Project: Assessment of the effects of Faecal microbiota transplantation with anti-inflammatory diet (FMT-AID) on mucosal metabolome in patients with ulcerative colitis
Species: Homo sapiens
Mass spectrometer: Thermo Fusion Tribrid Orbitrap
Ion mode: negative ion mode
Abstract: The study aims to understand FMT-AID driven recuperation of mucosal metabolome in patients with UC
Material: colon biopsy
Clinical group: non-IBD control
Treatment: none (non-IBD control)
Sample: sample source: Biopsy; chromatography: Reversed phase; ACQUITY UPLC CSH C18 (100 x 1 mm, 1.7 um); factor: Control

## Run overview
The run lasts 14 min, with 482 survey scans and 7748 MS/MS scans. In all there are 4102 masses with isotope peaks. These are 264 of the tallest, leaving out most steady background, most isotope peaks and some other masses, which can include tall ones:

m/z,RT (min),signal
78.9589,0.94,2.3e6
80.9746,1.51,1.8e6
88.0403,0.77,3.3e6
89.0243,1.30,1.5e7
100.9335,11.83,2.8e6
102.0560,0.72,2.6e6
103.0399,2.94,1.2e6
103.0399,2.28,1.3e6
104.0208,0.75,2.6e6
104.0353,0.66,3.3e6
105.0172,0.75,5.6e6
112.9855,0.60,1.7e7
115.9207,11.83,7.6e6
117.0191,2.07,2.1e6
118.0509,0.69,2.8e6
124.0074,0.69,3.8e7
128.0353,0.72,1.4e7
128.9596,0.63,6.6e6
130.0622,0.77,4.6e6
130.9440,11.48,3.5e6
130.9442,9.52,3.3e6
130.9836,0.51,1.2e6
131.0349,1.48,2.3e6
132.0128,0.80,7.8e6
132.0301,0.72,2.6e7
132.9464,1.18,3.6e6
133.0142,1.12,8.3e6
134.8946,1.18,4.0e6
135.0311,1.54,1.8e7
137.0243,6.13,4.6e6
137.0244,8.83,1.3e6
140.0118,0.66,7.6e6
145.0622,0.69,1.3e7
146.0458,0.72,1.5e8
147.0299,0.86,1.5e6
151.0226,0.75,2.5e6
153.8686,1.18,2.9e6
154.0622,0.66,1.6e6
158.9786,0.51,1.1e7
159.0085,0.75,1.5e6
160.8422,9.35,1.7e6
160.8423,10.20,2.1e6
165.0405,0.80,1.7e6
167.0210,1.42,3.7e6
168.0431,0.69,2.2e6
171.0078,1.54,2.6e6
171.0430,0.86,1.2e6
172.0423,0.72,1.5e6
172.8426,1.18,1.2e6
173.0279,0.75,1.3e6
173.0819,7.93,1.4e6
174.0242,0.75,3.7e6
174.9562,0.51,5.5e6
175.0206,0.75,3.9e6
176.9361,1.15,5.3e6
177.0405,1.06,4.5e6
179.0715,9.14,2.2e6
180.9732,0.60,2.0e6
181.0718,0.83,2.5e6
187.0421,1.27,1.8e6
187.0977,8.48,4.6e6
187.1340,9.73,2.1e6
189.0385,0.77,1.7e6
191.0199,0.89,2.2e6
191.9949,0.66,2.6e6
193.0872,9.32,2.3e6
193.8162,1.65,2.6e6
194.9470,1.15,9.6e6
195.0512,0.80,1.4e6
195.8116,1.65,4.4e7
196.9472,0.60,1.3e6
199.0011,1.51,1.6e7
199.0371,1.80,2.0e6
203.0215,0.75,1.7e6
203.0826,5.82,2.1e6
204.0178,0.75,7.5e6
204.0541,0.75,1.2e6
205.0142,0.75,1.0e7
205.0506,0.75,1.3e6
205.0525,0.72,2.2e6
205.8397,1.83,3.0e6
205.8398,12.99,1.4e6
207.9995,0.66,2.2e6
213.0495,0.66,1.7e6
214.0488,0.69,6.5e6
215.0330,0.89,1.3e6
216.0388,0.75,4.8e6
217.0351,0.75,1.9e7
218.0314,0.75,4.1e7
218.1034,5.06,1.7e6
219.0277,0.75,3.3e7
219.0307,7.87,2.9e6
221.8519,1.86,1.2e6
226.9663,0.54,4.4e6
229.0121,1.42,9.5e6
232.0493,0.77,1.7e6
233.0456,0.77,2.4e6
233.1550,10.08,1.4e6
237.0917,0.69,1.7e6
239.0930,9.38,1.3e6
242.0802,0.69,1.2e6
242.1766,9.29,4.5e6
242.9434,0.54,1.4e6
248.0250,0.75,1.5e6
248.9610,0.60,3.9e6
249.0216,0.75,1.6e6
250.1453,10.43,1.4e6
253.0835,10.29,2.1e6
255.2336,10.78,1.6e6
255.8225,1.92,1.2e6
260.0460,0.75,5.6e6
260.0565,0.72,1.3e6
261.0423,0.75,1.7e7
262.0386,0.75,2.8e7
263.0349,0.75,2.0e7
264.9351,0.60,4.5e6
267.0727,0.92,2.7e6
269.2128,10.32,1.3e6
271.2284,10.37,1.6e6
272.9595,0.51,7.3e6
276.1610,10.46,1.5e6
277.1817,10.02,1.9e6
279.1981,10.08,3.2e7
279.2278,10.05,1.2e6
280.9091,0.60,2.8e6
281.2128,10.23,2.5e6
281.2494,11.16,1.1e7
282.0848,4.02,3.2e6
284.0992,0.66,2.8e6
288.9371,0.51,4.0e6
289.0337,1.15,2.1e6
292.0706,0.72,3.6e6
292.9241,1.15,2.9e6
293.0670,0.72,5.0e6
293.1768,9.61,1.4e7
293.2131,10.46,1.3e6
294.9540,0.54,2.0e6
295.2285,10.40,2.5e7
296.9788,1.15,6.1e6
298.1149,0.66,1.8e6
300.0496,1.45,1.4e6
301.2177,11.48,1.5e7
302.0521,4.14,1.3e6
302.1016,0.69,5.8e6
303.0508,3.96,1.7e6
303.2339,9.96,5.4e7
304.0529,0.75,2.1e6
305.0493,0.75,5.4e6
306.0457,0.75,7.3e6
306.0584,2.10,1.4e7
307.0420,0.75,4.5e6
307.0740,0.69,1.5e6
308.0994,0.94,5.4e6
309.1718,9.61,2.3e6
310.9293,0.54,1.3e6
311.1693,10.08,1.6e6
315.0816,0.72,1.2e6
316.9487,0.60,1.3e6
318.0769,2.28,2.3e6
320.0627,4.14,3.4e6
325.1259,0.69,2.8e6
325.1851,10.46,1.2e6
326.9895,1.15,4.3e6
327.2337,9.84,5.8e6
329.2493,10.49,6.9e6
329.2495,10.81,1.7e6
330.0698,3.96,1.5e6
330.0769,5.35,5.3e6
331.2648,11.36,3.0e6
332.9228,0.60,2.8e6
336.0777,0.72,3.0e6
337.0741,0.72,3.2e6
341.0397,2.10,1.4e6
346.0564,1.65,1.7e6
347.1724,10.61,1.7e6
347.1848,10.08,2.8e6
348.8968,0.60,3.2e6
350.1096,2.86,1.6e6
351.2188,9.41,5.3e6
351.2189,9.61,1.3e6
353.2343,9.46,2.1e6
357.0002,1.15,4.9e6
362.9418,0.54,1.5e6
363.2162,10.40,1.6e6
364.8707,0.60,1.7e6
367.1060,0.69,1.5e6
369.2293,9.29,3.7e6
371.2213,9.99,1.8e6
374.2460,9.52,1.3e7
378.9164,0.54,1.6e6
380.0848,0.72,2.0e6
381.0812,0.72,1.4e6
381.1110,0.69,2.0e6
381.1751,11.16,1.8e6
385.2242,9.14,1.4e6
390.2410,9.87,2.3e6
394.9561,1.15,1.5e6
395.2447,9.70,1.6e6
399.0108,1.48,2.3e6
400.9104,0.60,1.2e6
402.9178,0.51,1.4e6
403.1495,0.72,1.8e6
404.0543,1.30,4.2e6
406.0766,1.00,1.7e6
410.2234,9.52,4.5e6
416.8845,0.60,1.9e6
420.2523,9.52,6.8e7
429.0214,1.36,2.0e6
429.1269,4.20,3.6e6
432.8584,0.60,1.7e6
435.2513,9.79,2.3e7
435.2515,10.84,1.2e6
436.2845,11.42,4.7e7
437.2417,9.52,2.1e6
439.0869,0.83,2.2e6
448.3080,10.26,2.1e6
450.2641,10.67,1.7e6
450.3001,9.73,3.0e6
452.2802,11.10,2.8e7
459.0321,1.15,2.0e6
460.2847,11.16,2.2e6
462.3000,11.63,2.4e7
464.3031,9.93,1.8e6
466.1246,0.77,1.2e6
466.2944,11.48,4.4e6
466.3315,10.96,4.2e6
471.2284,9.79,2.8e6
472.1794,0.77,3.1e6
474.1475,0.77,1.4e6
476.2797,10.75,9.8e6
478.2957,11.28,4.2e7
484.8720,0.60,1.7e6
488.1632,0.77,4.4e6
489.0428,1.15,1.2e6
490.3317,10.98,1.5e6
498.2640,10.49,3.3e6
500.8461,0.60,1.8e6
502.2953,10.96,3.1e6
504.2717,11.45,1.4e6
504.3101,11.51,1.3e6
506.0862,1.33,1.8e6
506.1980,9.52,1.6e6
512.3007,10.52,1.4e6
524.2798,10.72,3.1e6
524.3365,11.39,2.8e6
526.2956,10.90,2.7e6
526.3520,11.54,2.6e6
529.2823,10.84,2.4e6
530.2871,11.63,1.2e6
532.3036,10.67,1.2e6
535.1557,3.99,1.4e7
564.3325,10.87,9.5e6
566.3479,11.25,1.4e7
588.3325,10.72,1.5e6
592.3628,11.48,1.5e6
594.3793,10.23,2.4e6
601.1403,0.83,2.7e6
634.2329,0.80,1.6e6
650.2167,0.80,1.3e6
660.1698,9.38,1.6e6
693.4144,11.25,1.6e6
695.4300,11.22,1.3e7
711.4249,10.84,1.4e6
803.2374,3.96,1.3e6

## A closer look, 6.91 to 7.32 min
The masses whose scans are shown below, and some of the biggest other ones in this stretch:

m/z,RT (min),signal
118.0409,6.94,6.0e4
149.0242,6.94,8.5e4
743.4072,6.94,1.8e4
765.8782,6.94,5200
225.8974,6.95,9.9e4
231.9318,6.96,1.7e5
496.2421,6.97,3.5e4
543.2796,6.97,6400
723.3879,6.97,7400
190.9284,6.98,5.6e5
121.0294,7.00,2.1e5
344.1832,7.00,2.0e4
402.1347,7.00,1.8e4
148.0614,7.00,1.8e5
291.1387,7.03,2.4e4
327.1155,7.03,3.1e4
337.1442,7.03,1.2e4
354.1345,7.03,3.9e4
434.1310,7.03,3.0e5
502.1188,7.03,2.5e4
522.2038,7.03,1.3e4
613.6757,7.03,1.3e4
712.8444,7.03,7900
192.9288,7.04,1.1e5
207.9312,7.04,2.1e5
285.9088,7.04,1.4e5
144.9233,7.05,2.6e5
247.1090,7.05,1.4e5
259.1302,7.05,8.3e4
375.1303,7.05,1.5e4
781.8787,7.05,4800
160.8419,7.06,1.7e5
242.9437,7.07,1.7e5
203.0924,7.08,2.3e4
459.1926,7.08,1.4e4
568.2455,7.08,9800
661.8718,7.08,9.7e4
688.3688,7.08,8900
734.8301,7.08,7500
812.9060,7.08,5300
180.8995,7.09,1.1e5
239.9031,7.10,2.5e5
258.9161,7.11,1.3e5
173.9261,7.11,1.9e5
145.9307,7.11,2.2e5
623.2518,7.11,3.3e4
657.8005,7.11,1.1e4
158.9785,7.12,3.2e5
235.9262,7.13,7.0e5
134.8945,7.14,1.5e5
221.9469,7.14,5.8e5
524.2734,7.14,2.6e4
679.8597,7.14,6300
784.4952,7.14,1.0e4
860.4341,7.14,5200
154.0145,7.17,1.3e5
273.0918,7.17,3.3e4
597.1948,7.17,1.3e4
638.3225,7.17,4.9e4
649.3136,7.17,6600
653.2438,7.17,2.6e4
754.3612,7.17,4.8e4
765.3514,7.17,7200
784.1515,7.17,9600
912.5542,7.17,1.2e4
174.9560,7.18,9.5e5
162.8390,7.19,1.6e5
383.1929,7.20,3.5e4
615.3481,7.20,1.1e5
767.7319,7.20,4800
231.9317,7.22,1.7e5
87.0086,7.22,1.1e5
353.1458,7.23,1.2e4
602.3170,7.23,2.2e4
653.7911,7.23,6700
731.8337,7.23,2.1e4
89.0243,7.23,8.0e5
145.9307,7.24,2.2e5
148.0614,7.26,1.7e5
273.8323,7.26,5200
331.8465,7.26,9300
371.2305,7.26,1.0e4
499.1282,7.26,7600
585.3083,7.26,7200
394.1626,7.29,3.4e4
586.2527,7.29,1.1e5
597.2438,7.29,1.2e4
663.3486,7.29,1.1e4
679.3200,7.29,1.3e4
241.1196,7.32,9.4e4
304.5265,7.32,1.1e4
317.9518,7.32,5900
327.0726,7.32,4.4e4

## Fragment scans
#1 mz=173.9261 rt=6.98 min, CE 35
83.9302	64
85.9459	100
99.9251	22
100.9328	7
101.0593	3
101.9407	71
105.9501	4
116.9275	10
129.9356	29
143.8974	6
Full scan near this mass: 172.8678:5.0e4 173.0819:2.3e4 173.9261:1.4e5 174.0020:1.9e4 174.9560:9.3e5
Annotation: Likely inorganic or metal-containing ion. Confidence 0.80.

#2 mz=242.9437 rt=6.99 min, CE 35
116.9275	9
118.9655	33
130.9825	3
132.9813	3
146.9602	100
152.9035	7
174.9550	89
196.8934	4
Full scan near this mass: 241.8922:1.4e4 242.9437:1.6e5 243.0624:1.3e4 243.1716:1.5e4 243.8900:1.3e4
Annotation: Likely inorganic or metal-containing ion. A better scan would help confirm this. Confidence 0.78.

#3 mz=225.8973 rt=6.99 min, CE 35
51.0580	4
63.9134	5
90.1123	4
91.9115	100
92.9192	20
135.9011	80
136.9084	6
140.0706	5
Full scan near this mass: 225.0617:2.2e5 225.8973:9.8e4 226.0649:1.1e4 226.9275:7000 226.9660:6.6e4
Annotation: Likely inorganic or metal-containing ion. Confidence 0.80.

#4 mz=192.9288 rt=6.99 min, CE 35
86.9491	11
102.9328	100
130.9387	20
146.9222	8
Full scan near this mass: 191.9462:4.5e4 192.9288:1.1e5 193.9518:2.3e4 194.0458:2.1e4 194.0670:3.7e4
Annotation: Likely inorganic or metal-containing ion. Confidence 0.80.

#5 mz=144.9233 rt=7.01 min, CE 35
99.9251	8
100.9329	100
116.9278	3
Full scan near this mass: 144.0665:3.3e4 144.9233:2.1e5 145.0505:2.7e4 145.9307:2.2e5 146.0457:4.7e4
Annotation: Likely inorganic or metal-containing ion. Confidence 0.80.

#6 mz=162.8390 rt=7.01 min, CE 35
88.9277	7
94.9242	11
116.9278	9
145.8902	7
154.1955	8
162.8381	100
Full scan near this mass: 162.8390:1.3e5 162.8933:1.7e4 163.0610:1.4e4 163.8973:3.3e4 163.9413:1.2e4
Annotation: Likely inorganic or metal-containing ion. Confidence 0.65.

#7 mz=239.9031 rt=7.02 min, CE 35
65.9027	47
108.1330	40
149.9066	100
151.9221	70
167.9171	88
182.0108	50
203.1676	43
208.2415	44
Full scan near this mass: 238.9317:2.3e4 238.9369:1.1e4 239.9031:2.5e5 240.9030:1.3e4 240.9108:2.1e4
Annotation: Reads as iron adduct ion (FeC3H4O7S-). A better scan would help confirm this. Confidence 0.78.

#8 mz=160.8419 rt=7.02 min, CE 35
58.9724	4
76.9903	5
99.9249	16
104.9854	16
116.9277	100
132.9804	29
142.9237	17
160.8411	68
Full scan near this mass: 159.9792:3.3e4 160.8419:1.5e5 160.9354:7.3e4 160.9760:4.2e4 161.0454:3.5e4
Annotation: Likely inorganic or metal-containing ion. Confidence 0.80. The spectrum may be mixed.

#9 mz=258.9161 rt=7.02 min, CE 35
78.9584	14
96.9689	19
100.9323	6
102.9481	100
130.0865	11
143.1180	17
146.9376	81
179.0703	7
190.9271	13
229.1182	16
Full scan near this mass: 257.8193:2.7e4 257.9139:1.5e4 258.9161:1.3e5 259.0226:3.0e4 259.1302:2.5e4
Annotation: Likely inorganic or metal-containing ion. Confidence 0.80.

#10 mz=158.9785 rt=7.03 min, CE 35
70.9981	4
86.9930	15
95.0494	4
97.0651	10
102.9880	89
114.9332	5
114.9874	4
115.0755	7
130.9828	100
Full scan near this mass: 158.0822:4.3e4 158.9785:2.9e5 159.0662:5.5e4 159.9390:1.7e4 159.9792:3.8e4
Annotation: Reads as magnesium adduct ion (MgC3H3O6-). Confidence 0.86.

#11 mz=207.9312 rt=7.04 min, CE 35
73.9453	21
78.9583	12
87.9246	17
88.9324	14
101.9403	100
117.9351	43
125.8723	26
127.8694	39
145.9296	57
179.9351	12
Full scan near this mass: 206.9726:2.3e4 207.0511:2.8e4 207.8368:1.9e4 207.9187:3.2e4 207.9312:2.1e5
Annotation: Likely inorganic or metal-containing ion. Confidence 0.80.

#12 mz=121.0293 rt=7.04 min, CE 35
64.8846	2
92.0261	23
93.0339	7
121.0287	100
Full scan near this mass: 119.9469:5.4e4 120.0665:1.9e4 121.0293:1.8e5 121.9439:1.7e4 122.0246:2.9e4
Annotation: C7H5O2-; most likely C7H6O2 as [M-H]-. No structure assigned. Confidence 0.81.
Peaks:
  m/z 92.0261 C6H4O-•
  m/z 93.0339 C6H5O- loss of CO
  m/z 121.0287 C7H5O2- (precursor)
Ranked candidates for C7H6O2 [M-H]-:
  36% 4-hydroxybenzaldehyde, O=Cc1ccc(O)cc1
  15% 3-Hydroxybenzaldehyde, O=Cc1cccc(O)c1
  14% 2-Hydroxybenzaldehyde, O=Cc1ccccc1O
  35% none of these

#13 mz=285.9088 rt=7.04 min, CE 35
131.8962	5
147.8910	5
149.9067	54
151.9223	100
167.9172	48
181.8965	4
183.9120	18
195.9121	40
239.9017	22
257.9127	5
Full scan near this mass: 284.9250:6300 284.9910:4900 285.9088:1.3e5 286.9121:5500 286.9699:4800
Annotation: Likely inorganic or metal-containing ion. Confidence 0.80.

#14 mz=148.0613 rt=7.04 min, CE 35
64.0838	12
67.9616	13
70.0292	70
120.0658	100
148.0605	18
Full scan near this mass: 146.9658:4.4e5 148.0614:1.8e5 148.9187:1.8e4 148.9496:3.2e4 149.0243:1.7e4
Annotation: Best ion formula, uncertain: C5H10NO4-. Confidence 0.68.
Peaks:
  m/z 70.0292 C3H4NO- loss of C2H6O3
  m/z 120.0658 C4H10NO3- loss of CO
  m/z 148.0605 C5H10NO4- (precursor)

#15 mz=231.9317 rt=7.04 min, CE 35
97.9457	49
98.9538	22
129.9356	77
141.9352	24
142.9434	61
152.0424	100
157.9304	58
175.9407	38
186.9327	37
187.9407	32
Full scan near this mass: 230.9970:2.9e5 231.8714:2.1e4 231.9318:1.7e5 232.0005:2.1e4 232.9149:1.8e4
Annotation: Likely inorganic or metal-containing ion. Confidence 0.80.

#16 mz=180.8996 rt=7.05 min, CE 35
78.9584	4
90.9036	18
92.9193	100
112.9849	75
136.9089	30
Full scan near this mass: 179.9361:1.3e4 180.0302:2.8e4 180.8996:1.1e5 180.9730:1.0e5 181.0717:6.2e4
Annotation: Likely inorganic or metal-containing ion. Confidence 0.80. The spectrum may be mixed.

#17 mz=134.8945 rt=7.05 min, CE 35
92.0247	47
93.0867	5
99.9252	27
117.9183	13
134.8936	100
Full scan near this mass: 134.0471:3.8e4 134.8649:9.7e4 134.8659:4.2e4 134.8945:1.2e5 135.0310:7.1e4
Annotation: Likely inorganic or metal-containing ion. A better scan would help confirm this. Confidence 0.78. The spectrum may be mixed.

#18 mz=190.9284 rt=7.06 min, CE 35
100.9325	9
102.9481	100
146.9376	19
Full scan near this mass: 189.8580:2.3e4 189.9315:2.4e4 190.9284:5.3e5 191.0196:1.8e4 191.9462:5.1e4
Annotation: Likely inorganic or metal-containing ion. Confidence 0.80.

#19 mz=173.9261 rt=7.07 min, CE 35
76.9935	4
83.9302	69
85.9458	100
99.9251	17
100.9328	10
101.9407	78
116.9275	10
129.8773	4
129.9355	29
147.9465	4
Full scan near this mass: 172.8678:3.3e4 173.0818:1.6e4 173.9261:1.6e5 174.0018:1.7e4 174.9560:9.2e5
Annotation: Likely inorganic or metal-containing ion. Confidence 0.80.

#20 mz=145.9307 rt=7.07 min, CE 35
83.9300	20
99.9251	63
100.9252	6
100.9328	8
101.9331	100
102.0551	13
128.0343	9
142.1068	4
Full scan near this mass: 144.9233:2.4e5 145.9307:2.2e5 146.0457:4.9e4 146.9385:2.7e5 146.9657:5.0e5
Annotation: Likely inorganic or metal-containing ion. Confidence 0.80.

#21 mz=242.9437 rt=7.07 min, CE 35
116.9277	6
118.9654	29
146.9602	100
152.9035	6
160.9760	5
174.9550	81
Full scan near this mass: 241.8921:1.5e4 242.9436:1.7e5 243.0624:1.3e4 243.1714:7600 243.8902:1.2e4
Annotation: Likely inorganic or metal-containing ion. A better scan would help confirm this. Confidence 0.78.

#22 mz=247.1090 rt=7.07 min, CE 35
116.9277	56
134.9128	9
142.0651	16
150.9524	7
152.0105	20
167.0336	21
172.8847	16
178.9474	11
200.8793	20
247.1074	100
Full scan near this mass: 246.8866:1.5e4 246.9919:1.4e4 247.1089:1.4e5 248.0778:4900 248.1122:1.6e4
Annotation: Best ion formula, uncertain: C13H15N2O3-. This ion alone may not settle the call. Much of the strong signal is not assigned to this ion.

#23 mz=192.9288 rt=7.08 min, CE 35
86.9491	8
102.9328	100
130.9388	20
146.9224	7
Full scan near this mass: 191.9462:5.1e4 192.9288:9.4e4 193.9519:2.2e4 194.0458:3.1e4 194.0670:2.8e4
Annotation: Likely inorganic or metal-containing ion. Confidence 0.80.

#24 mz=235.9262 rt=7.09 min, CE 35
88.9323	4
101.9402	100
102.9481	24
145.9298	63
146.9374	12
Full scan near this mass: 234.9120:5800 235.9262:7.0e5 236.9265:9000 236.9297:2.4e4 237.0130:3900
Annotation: Likely inorganic or metal-containing ion. Confidence 0.80.

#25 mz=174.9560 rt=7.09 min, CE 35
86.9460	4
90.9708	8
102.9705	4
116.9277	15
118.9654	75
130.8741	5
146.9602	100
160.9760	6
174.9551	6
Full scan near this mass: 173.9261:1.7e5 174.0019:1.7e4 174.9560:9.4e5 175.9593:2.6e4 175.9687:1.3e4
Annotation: Reads as calcium adduct ion (CaC3H3O6-). Confidence 0.89.

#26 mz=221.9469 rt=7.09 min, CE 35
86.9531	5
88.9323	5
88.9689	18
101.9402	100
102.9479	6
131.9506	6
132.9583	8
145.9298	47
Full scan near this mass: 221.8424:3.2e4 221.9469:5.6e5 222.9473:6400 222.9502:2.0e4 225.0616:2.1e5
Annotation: Likely inorganic or metal-containing ion. Confidence 0.80.

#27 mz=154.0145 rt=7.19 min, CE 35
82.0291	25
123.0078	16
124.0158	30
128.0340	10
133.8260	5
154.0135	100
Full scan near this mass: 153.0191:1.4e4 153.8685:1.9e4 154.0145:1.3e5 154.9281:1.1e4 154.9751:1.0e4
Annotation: C6H4NO4-; most likely C6H5NO4 as [M-H]-. No structure assigned.

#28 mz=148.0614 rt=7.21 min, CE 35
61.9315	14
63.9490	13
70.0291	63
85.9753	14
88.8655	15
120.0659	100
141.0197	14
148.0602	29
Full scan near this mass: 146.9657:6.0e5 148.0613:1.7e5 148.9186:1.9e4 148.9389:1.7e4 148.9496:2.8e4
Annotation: C5H10NO4-; most likely C5H11NO4 as [M-H]-. No structure assigned. A better scan would help confirm this. Confidence 0.79.
Peaks:
  m/z 70.0291 C3H4NO- loss of C2H6O3
  m/z 120.0659 C4H10NO3- loss of CO
  m/z 148.0602 C5H10NO4- (precursor)
Ranked candidates for C5H11NO4 [M-H]-:
  39% N-[1,3-dihydroxy-2-(hydroxymethyl)propan-2-yl]formamide, O=CNC(CO)(CO)CO
  4% N-(2,3,4-trihydroxybutyl)formamide, O=CNCC(O)C(O)CO
  57% none of these

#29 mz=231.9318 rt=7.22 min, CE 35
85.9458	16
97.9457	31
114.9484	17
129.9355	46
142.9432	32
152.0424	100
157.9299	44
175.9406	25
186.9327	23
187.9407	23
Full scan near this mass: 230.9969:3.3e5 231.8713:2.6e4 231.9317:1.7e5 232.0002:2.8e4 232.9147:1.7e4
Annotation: Likely inorganic or metal-containing ion. Confidence 0.80.

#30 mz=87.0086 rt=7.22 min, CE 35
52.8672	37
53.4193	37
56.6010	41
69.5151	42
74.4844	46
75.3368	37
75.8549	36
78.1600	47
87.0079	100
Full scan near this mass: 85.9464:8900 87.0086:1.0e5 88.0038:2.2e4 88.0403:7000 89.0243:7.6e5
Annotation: Best ion formula, uncertain: C3H3O3-. A better scan would help confirm this. Much of the strong signal is not assigned to this ion.

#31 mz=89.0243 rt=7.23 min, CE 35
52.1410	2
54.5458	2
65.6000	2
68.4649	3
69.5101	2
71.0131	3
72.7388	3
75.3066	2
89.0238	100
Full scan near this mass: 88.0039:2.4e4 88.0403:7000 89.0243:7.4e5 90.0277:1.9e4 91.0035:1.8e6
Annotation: Ion formula C3H5O3-; adduct and structure open. A better scan would help confirm this.

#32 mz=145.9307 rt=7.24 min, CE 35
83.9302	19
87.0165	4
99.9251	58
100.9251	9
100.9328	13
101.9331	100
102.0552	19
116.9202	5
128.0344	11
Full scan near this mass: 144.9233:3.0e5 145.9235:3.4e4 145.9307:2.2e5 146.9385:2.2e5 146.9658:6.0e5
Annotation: Likely inorganic or metal-containing ion. Confidence 0.80.

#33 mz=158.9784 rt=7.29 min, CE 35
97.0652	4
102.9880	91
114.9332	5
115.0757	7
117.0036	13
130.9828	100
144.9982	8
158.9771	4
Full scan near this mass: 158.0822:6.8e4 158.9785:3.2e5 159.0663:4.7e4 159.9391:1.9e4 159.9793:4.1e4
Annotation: Reads as magnesium adduct ion (MgC3H3O6-). Confidence 0.86.

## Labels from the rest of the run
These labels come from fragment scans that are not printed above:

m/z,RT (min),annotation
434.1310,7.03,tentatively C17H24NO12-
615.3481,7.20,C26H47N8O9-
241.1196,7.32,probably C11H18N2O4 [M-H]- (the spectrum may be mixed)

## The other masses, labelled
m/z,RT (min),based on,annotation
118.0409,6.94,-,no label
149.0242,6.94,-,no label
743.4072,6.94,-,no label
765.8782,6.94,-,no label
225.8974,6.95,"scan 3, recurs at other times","probably an inorganic or metal-containing ion (perhaps background, or a peak's tail)"
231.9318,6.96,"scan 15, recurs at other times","probably an inorganic or metal-containing ion (perhaps background, or a peak's tail)"
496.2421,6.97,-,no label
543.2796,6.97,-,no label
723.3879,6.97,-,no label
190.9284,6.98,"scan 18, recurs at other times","probably an inorganic or metal-containing ion (perhaps background, or a peak's tail)"
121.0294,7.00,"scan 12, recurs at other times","probably C7H6O2 [M-H]- (perhaps background, or a peak's tail)"
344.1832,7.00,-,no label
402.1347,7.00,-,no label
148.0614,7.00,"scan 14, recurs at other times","tentatively C5H10NO4- (perhaps background, or a peak's tail)"
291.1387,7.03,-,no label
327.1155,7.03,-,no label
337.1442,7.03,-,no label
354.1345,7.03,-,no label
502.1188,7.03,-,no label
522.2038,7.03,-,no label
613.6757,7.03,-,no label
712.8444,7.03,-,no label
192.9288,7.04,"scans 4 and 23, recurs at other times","probably an inorganic or metal-containing ion (perhaps background, or a peak's tail)"
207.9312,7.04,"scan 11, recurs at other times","probably an inorganic or metal-containing ion (perhaps background, or a peak's tail)"
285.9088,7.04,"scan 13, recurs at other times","probably an inorganic or metal-containing ion (perhaps background, or a peak's tail)"
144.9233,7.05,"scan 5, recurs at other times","probably an inorganic or metal-containing ion (perhaps background, or a peak's tail)"
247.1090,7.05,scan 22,tentatively C13H15N2O3- (the spectrum may be mixed)
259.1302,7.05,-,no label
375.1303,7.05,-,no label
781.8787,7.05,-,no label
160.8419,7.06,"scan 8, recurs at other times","probably an inorganic or metal-containing ion (perhaps background, or a peak's tail)"
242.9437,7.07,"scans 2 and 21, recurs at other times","probably an inorganic or metal-containing ion (perhaps background, or a peak's tail)"
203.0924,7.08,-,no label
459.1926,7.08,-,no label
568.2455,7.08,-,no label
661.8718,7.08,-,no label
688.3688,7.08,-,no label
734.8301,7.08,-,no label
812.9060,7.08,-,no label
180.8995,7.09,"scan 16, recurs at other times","probably an inorganic or metal-containing ion (perhaps background, or a peak's tail)"
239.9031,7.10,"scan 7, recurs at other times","probably an iron adduct ion (perhaps background, or a peak's tail)"
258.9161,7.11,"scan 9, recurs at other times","probably an inorganic or metal-containing ion (perhaps background, or a peak's tail)"
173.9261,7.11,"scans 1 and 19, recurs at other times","probably an inorganic or metal-containing ion (perhaps background, or a peak's tail)"
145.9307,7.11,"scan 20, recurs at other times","probably an inorganic or metal-containing ion (perhaps background, or a peak's tail)"
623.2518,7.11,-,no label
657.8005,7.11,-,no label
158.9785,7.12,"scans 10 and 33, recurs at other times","probably a magnesium adduct ion (perhaps background, or a peak's tail)"
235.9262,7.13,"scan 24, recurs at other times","probably an inorganic or metal-containing ion (perhaps background, or a peak's tail)"
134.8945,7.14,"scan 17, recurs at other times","probably an inorganic or metal-containing ion (perhaps background, or a peak's tail)"
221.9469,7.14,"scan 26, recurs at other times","probably an inorganic or metal-containing ion (perhaps background, or a peak's tail)"
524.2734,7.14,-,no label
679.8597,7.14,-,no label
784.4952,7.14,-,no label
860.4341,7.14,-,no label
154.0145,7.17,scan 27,probably C6H5NO4 [M-H]-
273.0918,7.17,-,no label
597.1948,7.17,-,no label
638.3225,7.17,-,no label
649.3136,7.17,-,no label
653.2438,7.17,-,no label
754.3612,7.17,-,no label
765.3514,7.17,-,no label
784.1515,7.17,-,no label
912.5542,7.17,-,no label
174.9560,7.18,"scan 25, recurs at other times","probably a calcium adduct ion (perhaps background, or a peak's tail)"
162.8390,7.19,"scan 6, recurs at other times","probably an inorganic or metal-containing ion (perhaps background, or a peak's tail)"
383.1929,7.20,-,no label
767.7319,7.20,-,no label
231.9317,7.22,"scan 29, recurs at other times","probably an inorganic or metal-containing ion (perhaps background, or a peak's tail)"
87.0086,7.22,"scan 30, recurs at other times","tentatively C3H3O3- (the spectrum may be mixed) (perhaps background, or a peak's tail)"
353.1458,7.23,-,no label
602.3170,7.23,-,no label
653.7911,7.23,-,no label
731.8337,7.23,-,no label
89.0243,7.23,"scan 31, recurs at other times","probably C3H5O3- (perhaps background, or a peak's tail)"
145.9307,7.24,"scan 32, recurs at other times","probably an inorganic or metal-containing ion (perhaps background, or a peak's tail)"
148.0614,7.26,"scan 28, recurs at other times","probably C5H11NO4 [M-H]- (perhaps background, or a peak's tail)"
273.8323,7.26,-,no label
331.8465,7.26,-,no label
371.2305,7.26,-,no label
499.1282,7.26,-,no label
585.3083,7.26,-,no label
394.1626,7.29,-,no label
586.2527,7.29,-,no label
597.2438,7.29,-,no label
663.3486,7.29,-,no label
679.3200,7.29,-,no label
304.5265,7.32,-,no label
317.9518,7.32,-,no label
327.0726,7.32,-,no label